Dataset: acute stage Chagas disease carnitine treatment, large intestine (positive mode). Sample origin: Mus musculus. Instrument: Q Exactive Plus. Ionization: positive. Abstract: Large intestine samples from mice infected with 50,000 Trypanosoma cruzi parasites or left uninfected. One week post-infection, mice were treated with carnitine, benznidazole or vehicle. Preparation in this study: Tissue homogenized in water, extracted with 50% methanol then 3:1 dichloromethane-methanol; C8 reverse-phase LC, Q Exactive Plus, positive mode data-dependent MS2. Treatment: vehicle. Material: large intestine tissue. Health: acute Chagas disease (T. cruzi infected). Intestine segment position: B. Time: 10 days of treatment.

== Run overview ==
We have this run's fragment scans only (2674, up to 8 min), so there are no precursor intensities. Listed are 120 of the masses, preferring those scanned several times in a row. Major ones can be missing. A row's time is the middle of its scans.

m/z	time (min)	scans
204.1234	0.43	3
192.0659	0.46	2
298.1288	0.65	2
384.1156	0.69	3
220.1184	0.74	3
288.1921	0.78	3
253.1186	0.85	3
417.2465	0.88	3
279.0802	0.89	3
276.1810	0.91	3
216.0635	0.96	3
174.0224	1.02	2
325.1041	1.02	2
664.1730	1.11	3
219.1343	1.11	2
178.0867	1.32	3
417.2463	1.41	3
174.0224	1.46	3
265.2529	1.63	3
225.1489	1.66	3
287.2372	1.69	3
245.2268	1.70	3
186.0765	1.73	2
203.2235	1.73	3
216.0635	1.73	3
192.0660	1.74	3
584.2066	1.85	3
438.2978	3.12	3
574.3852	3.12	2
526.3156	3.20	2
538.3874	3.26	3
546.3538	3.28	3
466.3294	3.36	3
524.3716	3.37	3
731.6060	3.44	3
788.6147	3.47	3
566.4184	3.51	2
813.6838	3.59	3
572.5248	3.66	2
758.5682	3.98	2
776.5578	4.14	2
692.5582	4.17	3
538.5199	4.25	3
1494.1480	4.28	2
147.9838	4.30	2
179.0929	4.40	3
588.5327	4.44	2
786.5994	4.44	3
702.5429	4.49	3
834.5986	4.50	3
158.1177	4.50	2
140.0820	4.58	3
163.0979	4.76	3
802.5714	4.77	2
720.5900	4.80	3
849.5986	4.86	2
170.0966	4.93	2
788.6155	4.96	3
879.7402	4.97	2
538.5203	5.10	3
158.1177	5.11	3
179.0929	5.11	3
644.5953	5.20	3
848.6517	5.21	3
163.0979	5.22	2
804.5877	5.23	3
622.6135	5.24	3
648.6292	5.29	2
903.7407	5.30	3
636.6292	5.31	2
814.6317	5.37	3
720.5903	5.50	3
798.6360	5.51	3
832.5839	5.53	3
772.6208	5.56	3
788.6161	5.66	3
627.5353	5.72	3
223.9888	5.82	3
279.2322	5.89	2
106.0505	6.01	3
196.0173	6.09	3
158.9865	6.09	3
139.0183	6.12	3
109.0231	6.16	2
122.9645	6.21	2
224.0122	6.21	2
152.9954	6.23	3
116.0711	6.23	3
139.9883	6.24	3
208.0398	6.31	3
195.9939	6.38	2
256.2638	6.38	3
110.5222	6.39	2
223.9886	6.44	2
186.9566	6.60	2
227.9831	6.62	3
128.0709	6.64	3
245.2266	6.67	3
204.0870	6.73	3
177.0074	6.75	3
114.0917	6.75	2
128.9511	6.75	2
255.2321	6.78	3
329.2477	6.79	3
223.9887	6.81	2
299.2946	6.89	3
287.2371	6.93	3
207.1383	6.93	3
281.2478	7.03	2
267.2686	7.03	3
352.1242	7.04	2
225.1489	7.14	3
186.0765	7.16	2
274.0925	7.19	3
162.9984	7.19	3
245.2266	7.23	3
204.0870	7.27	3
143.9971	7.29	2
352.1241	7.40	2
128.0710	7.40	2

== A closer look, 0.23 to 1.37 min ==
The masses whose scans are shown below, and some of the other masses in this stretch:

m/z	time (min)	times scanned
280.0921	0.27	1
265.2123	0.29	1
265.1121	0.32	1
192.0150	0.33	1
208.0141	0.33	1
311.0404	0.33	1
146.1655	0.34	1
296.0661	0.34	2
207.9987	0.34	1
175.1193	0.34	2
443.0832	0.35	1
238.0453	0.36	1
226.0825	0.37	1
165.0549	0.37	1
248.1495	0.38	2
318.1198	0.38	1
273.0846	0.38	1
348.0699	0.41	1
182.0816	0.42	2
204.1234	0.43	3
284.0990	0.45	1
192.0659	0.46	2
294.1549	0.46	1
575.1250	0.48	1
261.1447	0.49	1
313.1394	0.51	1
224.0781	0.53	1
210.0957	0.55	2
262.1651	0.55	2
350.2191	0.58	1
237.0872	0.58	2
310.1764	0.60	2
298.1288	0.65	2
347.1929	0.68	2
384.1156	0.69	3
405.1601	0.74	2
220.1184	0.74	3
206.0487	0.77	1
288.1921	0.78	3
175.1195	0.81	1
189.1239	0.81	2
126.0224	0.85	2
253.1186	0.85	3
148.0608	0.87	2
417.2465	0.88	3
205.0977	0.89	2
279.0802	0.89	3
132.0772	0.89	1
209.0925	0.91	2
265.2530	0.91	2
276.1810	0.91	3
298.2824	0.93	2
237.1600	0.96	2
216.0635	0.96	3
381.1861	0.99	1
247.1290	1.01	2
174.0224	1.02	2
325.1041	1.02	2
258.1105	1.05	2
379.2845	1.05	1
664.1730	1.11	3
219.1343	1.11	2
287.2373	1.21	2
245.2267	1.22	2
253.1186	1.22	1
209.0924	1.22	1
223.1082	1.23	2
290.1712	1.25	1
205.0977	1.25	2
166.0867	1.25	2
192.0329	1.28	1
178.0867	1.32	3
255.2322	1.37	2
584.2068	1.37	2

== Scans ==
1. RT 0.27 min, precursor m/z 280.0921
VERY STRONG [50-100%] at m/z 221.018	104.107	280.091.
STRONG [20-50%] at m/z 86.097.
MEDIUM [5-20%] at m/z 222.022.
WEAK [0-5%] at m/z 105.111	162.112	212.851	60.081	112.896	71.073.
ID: Glycero-3-phosphocholine, C8H20NO6P, [M+Na]+, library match (level 2). SMILES C[N+](C)(C)CCOP(=O)([O-])OCC(O)CO.
Peak formulas, by exact mass:
280.091 C8H20NNaO6P+ (precursor)
221.018 C5H11NaO6P+ (*CCOP(=O)([O-])OCC(O)CO)
104.107 C5H14NO+ choline
86.097 C5H12N+
60.081 C3H10N+ protonated trimethylamine

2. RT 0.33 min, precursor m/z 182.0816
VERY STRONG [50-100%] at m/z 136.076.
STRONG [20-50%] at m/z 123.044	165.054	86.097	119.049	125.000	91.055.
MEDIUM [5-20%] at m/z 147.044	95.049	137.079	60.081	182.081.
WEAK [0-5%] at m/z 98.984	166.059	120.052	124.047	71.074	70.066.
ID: Level 3: C9H11NO3 | [M+H]+ | Tyrosine or isomer | NC(Cc1ccc(O)cc1)C(=O)O.
Peak formulas, by exact mass:
182.081 C9H12NO3+ (precursor)
165.054 C9H9O3+ (loss of NH3)
147.044 C9H7O2+ (loss of H2O + NH3)
136.076 C8H10NO+ (loss of CH2O2)
123.044 C7H7O2+ (loss of C2H5NO)
119.049 C8H7O+ (loss of CH5NO2)
95.049 C6H7O+ (loss of C3H5NO2)
91.055 C7H7+ (loss of C2H5NO3)

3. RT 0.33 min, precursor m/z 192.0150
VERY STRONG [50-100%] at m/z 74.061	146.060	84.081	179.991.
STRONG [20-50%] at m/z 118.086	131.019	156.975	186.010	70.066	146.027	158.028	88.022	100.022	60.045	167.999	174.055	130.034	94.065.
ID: Mass differences fit H2S to 158.028. Formula: undetermined. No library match.

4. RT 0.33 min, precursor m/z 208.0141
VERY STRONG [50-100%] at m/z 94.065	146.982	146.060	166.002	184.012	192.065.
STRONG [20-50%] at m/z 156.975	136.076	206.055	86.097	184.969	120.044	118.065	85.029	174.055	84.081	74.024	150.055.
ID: Fragments with one fitting formula: 74.024 C2H4NO2+. Formula: undetermined. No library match.

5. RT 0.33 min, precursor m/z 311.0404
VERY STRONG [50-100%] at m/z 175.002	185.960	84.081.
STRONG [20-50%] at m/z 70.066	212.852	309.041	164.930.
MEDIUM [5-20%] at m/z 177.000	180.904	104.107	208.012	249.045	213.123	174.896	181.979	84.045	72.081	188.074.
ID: Fragments with one fitting formula: 104.107 C5H14NO+, 84.081 C5H10N+, 84.045 C4H6NO+, 72.081 C4H10N+, 70.066 C4H8N+. Commonly read as 104.107 (choline), 84.081 (lysine or pipecolate immonium), 70.066 (proline immonium), though other structures fit. Formula: undetermined. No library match.

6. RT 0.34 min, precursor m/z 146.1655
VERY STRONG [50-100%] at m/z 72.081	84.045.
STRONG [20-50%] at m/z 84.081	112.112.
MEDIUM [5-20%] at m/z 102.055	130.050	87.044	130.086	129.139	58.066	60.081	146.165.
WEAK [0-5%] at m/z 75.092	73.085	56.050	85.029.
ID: spermidine, NCCCCNCCCN; C7H19N3, [M+H]+. No standard was run. Much of the strong signal is not assigned to this ion.

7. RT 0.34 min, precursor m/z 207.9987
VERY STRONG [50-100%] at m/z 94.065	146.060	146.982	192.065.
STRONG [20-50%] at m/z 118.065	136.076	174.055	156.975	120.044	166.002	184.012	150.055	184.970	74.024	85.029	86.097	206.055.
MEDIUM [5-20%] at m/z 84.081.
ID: Formula: undetermined. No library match.

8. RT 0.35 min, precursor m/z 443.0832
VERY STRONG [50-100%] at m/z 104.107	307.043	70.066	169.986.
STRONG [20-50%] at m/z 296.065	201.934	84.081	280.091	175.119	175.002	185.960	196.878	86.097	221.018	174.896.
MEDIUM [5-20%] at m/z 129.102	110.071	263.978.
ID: Fragments with one fitting formula: 110.071 C5H8N3+, 104.107 C5H14NO+, 86.097 C5H12N+, 84.081 C5H10N+, 70.066 C4H8N+. Commonly read as 110.071 (histidine immonium), 104.107 (choline), 84.081 (lysine or pipecolate immonium), though other structures fit. Formula: undetermined. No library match.

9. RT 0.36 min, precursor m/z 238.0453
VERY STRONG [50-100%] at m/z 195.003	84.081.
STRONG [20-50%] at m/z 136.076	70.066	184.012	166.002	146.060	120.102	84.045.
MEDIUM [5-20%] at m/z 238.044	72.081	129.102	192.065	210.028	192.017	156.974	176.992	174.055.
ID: Best ion formula, uncertain: C5H14NNaO6P+. This spectrum alone may not be enough to confirm it. Confidence 0.81.
Peak formulas, by exact mass:
238.044 C5H14NNaO6P+ (precursor)
195.003 C3H9NaO6P+ (loss of C2H5N)
176.992 C3H7NaO5P+ (loss of C2H7NO)
120.102 C5H14NO2+
84.081 C5H10N+
84.045 C4H6NO+
72.081 C4H10N+
70.066 C4H8N+
Candidates for C5H14NO6P [M+Na]+, with the chance of each:
glycerol-3-phosphoethanolamine, NCCOP(=O)(O)OCC(O)CO (44%)
other (56%)

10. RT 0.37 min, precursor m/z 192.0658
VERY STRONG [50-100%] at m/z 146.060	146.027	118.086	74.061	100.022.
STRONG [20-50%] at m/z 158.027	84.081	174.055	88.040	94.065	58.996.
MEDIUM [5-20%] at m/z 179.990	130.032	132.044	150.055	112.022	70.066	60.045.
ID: [M+H]+ of C10H9NO3; best candidate, uncertain: 4-anilino-4-oxobut-2-enoic acid, O=C(O)C=CC(=O)Nc1ccccc1.

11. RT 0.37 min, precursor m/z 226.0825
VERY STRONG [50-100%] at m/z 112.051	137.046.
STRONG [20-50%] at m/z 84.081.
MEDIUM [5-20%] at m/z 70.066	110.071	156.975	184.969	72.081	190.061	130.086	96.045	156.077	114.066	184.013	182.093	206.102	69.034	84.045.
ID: C9H12N3O4+; most likely C9H11N3O4 as [M+H]+. No structure assigned. Confidence 0.71.
Peak formulas, by exact mass:
190.061 C9H8N3O2+ (loss of 2 H2O)
182.093 C8H12N3O2+ (loss of CO2)
156.077 C6H10N3O2+ (loss of C3H2O2)
130.086 C6H12NO2+ (loss of C3N2O2)
114.066 C4H8N3O+
112.051 C4H6N3O+
110.071 C5H8N3+
96.045 C5H6NO+
84.081 C5H10N+
84.045 C4H6NO+
70.066 C4H8N+
69.034 C4H5O+
Candidates for C9H11N3O4 [M+H]+, with the chance of each:
Ancitabine, N=c1ccn2c(n1)OC1C(O)C(CO)OC12 (9%)
3'-deoxy-3',4'-didehydro-cytidine, Nc1ccn(C2OC(CO)=CC2O)c(=O)n1 (8%)
N=c1ccn2c(n1)OCC1C(O)C(O)OC12 (5%)
other (78%)

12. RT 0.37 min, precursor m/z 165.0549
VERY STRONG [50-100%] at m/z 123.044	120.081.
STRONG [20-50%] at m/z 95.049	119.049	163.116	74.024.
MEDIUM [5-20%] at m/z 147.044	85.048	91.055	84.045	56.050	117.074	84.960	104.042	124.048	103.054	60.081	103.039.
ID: Appears at about the same time as scan 2, and together they fit one molecule, C9H11NO3, as [M+H]+ there and [M+H-NH3]+ here. Without that clue: Mass differences fit H2O to 147.044, C2H2O to 123.044, CH2O2 to 119.049, C2H2O3 to 91.055. Fragments with one fitting formula: 103.054 C8H7+, 95.049 C6H7O+, 91.055 C7H7+, 84.045 C4H6NO+, 60.081 C3H10N+, 56.050 C3H6N+. Formula: undetermined. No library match.

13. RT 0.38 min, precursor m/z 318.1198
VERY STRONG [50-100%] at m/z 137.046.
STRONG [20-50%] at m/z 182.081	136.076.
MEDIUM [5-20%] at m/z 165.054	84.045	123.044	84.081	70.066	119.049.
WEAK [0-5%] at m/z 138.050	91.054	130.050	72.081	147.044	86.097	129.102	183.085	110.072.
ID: Fragments with one fitting formula: 84.081 C5H10N+, 84.045 C4H6NO+, 70.066 C4H8N+. Formula candidates: C14H24NO3S2+, score 0.13. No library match.

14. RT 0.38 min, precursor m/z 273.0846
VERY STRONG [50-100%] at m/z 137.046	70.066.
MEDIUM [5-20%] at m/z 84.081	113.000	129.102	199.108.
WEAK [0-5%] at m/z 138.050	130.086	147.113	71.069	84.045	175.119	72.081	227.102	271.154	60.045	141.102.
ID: Best ion formula, uncertain: C10H9N8O2+. Another ion of the same compound would help confirm this. Confidence 0.63.
Peak formulas, by exact mass:
137.046 C5H5N4O+

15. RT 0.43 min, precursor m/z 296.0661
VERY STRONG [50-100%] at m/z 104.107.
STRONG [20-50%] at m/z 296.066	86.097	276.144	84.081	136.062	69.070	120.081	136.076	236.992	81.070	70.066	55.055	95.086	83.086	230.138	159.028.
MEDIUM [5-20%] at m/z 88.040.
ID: Comes out with scan 1, and together they fit one molecule, C8H20NO6P, as [M+Na]+ there and [M+K]+ here. [M+K]+ of C8H20NO6P, probably Glycero-3-phosphocholine, C[N+](C)(C)CCOP(=O)([O-])OCC(O)CO. Another ion of the same compound would help confirm this. Confidence 0.82.
Peak formulas, by exact mass:
296.066 C8H20KNO6P+ (precursor)
236.992 C5H11KO6P+ (*CCOP(=O)([O-])OCC(O)CO)
136.076 C8H10NO+
120.081 C8H10N+
104.107 C5H14NO+ choline
95.086 C7H11+
88.040 C3H6NO2+
86.097 C5H12N+
84.081 C5H10N+
83.086 C6H11+
81.070 C6H9+
70.066 C4H8N+
69.070 C5H9+
55.055 C4H7+

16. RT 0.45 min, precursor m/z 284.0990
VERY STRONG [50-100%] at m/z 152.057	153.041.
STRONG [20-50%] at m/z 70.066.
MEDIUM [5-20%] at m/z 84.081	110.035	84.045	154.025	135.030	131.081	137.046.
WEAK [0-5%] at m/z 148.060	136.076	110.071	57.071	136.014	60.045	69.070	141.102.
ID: [M+H]+ of C10H13N5O5; best candidate, uncertain: Guanosine, Nc1nc2c(ncn2C2OC(CO)C(O)C2O)c(=O)[nH]1. Confidence 0.63.
Peak formulas, by exact mass:
154.025 C5H4N3O3+
153.041 C5H5N4O2+
152.057 C5H6N5O+
148.060 C5H10NO4+
136.076 C8H10NO+
131.081 C5H11N2O2+
110.071 C5H8N3+
110.035 C4H4N3O+
84.081 C5H10N+
84.045 C4H6NO+
70.066 C4H8N+
57.071 C4H9+
Candidates for C10H13N5O5 [M+H]+, with the chance of each:
Guanosine, Nc1nc2c(ncn2C2OC(CO)C(O)C2O)c(=O)[nH]1 (63%)
other (37%)

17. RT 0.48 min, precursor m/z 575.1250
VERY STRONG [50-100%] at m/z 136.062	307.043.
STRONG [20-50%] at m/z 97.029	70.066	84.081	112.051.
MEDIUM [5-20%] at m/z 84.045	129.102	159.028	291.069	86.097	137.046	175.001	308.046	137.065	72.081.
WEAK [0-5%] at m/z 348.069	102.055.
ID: Fragments with one fitting formula: 112.051 C4H6N3O+, 97.029 C5H5O2+, 86.097 C5H12N+, 84.081 C5H10N+, 84.045 C4H6NO+, 72.081 C4H10N+, 70.066 C4H8N+. Commonly read as 84.081 (lysine or pipecolate immonium), 70.066 (proline immonium), though other structures fit. Formula candidates: C16H29N6O13P2+, score 0.16. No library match.

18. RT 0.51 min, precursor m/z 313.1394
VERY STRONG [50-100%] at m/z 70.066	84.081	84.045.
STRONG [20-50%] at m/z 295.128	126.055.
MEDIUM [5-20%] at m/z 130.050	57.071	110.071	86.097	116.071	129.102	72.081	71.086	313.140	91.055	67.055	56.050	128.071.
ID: Best ion formula, uncertain: C14H21N2O6+. This spectrum alone may not be enough to confirm it. Confidence 0.72.
Peak formulas, by exact mass:
313.140 C14H21N2O6+ (precursor)
295.128 C14H19N2O5+ (loss of H2O)
130.050 C5H8NO3+
129.102 C6H13N2O+
128.071 C6H10NO2+
126.055 C6H8NO2+
116.071 C5H10NO2+
91.055 C7H7+
86.097 C5H12N+
84.081 C5H10N+
84.045 C4H6NO+
72.081 C4H10N+
71.086 C5H11+
70.066 C4H8N+
67.055 C5H7+
57.071 C4H9+
56.050 C3H6N+
Candidates for C14H20N2O6 [M+H]+, with the chance of each:
O=C(O)CCC(=O)N1CCCC1C(=O)N1CCCC1C(=O)O (in silico) (12%)
other (88%)

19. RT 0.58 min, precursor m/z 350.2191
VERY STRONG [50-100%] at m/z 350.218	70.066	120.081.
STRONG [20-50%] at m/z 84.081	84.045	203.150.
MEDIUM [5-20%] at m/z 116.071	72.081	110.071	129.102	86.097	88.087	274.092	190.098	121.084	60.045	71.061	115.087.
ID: C17H28N5O3+; most likely C17H27N5O3 as [M+H]+. No structure assigned. Confidence 0.88. Class: Carboxylic acids and derivatives.
Peak formulas, by exact mass:
350.218 C17H28N5O3+ (precursor)
203.150 C8H19N4O2+
190.098 C10H12N3O+
129.102 C6H13N2O+
120.081 C8H10N+
116.071 C5H10NO2+
115.087 C5H11N2O+
110.071 C5H8N3+
88.087 C3H10N3+
86.097 C5H12N+
84.081 C5H10N+
84.045 C4H6NO+
72.081 C4H10N+
71.061 C3H7N2+
70.066 C4H8N+
60.045 C2H6NO+
Candidates for C17H27N5O3 [M+H]+, with the chance of each:
CN(C)C(=N)NCCCC(NC(=O)C(N)Cc1ccccc1)C(=O)O (in silico) (11%)
CN(C)C(=N)NCCCC(N)C(=O)NC(Cc1ccccc1)C(=O)O (in silico) (8%)
other (81%)

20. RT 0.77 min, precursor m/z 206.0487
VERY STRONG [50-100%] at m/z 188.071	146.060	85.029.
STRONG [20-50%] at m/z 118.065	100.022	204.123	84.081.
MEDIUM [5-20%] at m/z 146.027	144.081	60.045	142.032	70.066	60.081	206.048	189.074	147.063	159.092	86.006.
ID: Best ion formula, uncertain: C7H12NO4S+. Much of the strong signal is not assigned to this ion.

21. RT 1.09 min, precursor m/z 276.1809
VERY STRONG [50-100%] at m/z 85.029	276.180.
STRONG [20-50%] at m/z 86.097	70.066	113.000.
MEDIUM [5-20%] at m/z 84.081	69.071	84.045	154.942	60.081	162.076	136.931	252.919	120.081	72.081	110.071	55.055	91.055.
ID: [M+H]+ of CAR 6:0;O, C13H25NO5 (rule-based lipid annotation).
Peak formulas, by exact mass:
276.180 C13H26NO5+ (precursor)
162.076 C6H12NO4+
120.081 C8H10N+
91.055 C7H7+
86.097 C5H12N+
85.029 C4H5O2+
84.081 C5H10N+
84.045 C4H6NO+
72.081 C4H10N+
70.066 C4H8N+
69.071 C5H9+
60.081 C3H10N+
55.055 C4H7+

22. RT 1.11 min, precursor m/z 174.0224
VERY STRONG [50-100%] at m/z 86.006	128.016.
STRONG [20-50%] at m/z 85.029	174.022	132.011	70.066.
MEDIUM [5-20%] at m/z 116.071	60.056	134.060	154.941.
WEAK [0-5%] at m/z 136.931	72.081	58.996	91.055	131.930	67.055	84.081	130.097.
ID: Best ion formula, uncertain: C6H8NO3S+. Another ion of the same compound would help confirm this. Confidence 0.58.
Peak formulas, by exact mass:
174.022 C6H8NO3S+ (precursor)
132.011 C4H6NO2S+ (loss of C2H2O)
128.016 C5H6NOS+ (loss of CH2O2)
86.006 C3H4NS+ (loss of C3H4O3)
85.029 C4H5O2+ (loss of C2H3NOS)
70.066 C4H8N+
67.055 C5H7+
58.996 C2H3S+

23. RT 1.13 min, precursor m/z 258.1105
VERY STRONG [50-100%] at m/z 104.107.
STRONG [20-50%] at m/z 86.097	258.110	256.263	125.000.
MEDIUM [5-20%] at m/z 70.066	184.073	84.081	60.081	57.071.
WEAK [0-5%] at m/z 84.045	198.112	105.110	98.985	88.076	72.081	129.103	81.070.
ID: [M+H]+ of C8H20NO6P. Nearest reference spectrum Glycero-3-phosphocholine, C[N+](C)(C)CCOP(=O)([O-])OCC(O)CO; the fit is partial, so an isomer is as likely.
Peak formulas, by exact mass:
258.110 C8H21NO6P+ (precursor)
184.073 C5H15NO4P+ (loss of C3H6O2)
125.000 C2H6O4P+
104.107 C5H14NO+
98.985 H4O4P+
86.097 C5H12N+
60.081 C3H10N+

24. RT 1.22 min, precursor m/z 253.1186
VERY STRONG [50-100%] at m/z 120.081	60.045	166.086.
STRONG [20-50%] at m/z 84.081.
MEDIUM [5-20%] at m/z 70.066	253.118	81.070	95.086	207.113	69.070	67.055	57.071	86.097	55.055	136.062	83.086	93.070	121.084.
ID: Tentative: Ser-phe (C12H16N2O4, [M+H]+), C(=O)(NC(Cc1ccccc1)C(=O)O)C(N)CO, or a close isomer.
Peak formulas, by exact mass:
253.118 C12H17N2O4+ (precursor)
207.113 C11H15N2O2+ (loss of CH2O2)
166.086 C9H12NO2+ (loss of C3H5NO2)
120.081 C8H10N+
95.086 C7H11+
86.097 C5H12N+
84.081 C5H10N+
83.086 C6H11+
81.070 C6H9+
70.066 C4H8N+
69.070 C5H9+
60.045 C2H6NO+
57.071 C4H9+

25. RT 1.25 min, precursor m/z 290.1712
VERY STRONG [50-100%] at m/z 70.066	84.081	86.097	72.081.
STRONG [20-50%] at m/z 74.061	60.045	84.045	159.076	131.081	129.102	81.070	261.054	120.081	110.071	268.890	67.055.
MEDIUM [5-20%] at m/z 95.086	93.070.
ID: C12H24N3O5+; most likely C12H23N3O5 as [M+H]+. No structure assigned. Confidence 0.93.
Peak formulas, by exact mass:
159.076 C6H11N2O3+
131.081 C5H11N2O2+
129.102 C6H13N2O+
120.081 C8H10N+
110.071 C5H8N3+
95.086 C7H11+
93.070 C7H9+
86.097 C5H12N+
84.081 C5H10N+
84.045 C4H6NO+
81.070 C6H9+
74.061 C3H8NO+
72.081 C4H10N+
70.066 C4H8N+
67.055 C5H7+
60.045 C2H6NO+

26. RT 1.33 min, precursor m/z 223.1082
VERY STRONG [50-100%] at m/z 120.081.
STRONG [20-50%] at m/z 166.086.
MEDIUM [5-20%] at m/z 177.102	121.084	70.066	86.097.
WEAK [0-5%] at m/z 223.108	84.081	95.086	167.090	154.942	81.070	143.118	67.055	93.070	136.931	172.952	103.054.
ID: Level 3: C11H14N2O3 | [M+H]+ | Glycyl-L-phenylalanine or isomer | C(c1ccccc1)C(NC(=O)CN)C(=O)O.
Peak formulas, by exact mass:
223.108 C11H15N2O3+ (precursor)
177.102 C10H13N2O+ (loss of CH2O2)
166.086 C9H12NO2+ (loss of C2H3NO)
120.081 C8H10N+
103.054 C8H7+
93.070 C7H9+
86.097 C5H12N+
84.081 C5H10N+
70.066 C4H8N+

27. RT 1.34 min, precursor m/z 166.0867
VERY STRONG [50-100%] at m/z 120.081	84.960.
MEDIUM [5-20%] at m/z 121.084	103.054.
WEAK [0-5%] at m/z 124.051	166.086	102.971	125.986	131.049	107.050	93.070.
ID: The ion is C9H12NO2+. May be an in-source fragment. Confidence 1.00.
Peak formulas, by exact mass:
166.086 C9H12NO2+ (precursor)
120.081 C8H10N+ (loss of CH2O2)
103.054 C8H7+ (loss of CH5NO2)

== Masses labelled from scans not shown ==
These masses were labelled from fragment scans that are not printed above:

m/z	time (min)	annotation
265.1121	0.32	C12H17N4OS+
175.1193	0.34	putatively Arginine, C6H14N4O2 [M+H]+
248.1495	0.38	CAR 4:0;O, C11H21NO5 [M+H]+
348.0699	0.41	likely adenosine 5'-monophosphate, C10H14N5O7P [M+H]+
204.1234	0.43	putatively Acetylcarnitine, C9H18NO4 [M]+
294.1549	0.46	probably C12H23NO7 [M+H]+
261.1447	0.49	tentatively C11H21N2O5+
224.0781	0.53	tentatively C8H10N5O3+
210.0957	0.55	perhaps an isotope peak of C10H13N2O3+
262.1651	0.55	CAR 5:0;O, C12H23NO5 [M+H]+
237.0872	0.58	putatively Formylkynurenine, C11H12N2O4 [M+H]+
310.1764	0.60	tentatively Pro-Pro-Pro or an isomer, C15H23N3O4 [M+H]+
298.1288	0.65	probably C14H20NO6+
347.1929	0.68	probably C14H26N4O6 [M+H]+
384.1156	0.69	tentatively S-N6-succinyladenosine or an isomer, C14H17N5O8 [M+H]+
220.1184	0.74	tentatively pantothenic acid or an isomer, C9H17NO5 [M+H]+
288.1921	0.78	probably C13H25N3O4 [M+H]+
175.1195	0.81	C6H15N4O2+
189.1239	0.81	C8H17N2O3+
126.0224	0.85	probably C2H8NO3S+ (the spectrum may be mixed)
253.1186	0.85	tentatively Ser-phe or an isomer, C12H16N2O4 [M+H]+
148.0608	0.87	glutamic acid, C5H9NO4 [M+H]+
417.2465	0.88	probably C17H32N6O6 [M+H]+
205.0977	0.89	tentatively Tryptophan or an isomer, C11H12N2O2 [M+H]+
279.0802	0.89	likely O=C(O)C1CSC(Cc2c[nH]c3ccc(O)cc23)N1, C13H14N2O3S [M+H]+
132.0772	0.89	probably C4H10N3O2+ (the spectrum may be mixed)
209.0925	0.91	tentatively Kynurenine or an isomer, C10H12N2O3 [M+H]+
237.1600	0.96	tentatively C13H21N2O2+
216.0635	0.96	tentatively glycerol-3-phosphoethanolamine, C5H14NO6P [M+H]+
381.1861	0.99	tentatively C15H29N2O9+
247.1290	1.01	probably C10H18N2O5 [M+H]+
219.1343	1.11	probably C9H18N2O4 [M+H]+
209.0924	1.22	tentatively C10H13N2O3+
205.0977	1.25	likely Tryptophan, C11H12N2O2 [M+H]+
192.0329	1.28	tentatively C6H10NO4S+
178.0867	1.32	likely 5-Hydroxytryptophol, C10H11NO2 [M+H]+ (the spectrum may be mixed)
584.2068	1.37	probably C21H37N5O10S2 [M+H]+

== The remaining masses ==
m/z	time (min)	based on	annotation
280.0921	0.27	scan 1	putatively Glycero-3-phosphocholine, C8H20NO6P [M+Na]+
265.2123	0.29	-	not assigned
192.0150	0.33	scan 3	not assigned
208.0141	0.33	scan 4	not assigned
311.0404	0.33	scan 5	not assigned
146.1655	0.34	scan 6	likely spermidine, C7H19N3 [M+H]+ (the spectrum may be mixed)
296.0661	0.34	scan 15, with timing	probably [M+K]+ of the molecule that gives 280.0921 (putatively Glycero-3-phosphocholine)
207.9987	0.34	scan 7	not assigned
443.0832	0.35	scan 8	not assigned
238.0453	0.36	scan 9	tentatively C5H14NNaO6P+
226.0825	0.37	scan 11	probably C9H11N3O4 [M+H]+
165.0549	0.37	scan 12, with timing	probably [M+H-NH3]+ of the molecule that gives 182.0816 (tentatively Tyrosine or an isomer)
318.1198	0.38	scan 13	not assigned
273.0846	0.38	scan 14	tentatively C10H9N8O2+
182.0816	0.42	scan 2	tentatively Tyrosine or an isomer, C9H11NO3 [M+H]+
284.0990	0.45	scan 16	tentatively Guanosine, C10H13N5O5 [M+H]+
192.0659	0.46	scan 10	tentatively 4-anilino-4-oxobut-2-enoic acid, C10H9NO3 [M+H]+
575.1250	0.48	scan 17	not assigned
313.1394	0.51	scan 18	tentatively C14H21N2O6+
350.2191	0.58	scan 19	probably C17H27N5O3 [M+H]+
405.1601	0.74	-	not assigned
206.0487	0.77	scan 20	tentatively C7H12NO4S+ (the spectrum may be mixed)
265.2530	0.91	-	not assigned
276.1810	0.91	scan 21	CAR 6:0;O, C13H25NO5 [M+H]+
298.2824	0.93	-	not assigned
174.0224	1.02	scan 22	tentatively C6H8NO3S+
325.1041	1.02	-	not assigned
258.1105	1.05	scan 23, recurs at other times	tentatively Glycero-3-phosphocholine or an isomer, C8H20NO6P [M+H]+ (perhaps background, or a peak's tail)
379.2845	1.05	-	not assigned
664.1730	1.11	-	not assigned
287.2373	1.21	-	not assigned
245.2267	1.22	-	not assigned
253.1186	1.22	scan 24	tentatively Ser-phe or an isomer, C12H16N2O4 [M+H]+
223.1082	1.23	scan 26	tentatively Glycyl-L-phenylalanine or an isomer, C11H14N2O3 [M+H]+
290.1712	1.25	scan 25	probably C12H23N3O5 [M+H]+
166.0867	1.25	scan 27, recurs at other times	C9H12NO2+ (perhaps background, or a peak's tail)
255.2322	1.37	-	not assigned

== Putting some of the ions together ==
- At 0.27 min, 2 masses probably come from one molecule, putatively Glycero-3-phosphocholine (C8H20NO6P): 280.0921 [M+Na]+ and 296.0661 [M+K]+.
- At 0.42 min, 2 masses probably come from one molecule, tentatively Tyrosine or an isomer (C9H11NO3): 182.0816 [M+H]+ and 165.0549 [M+H-NH3]+.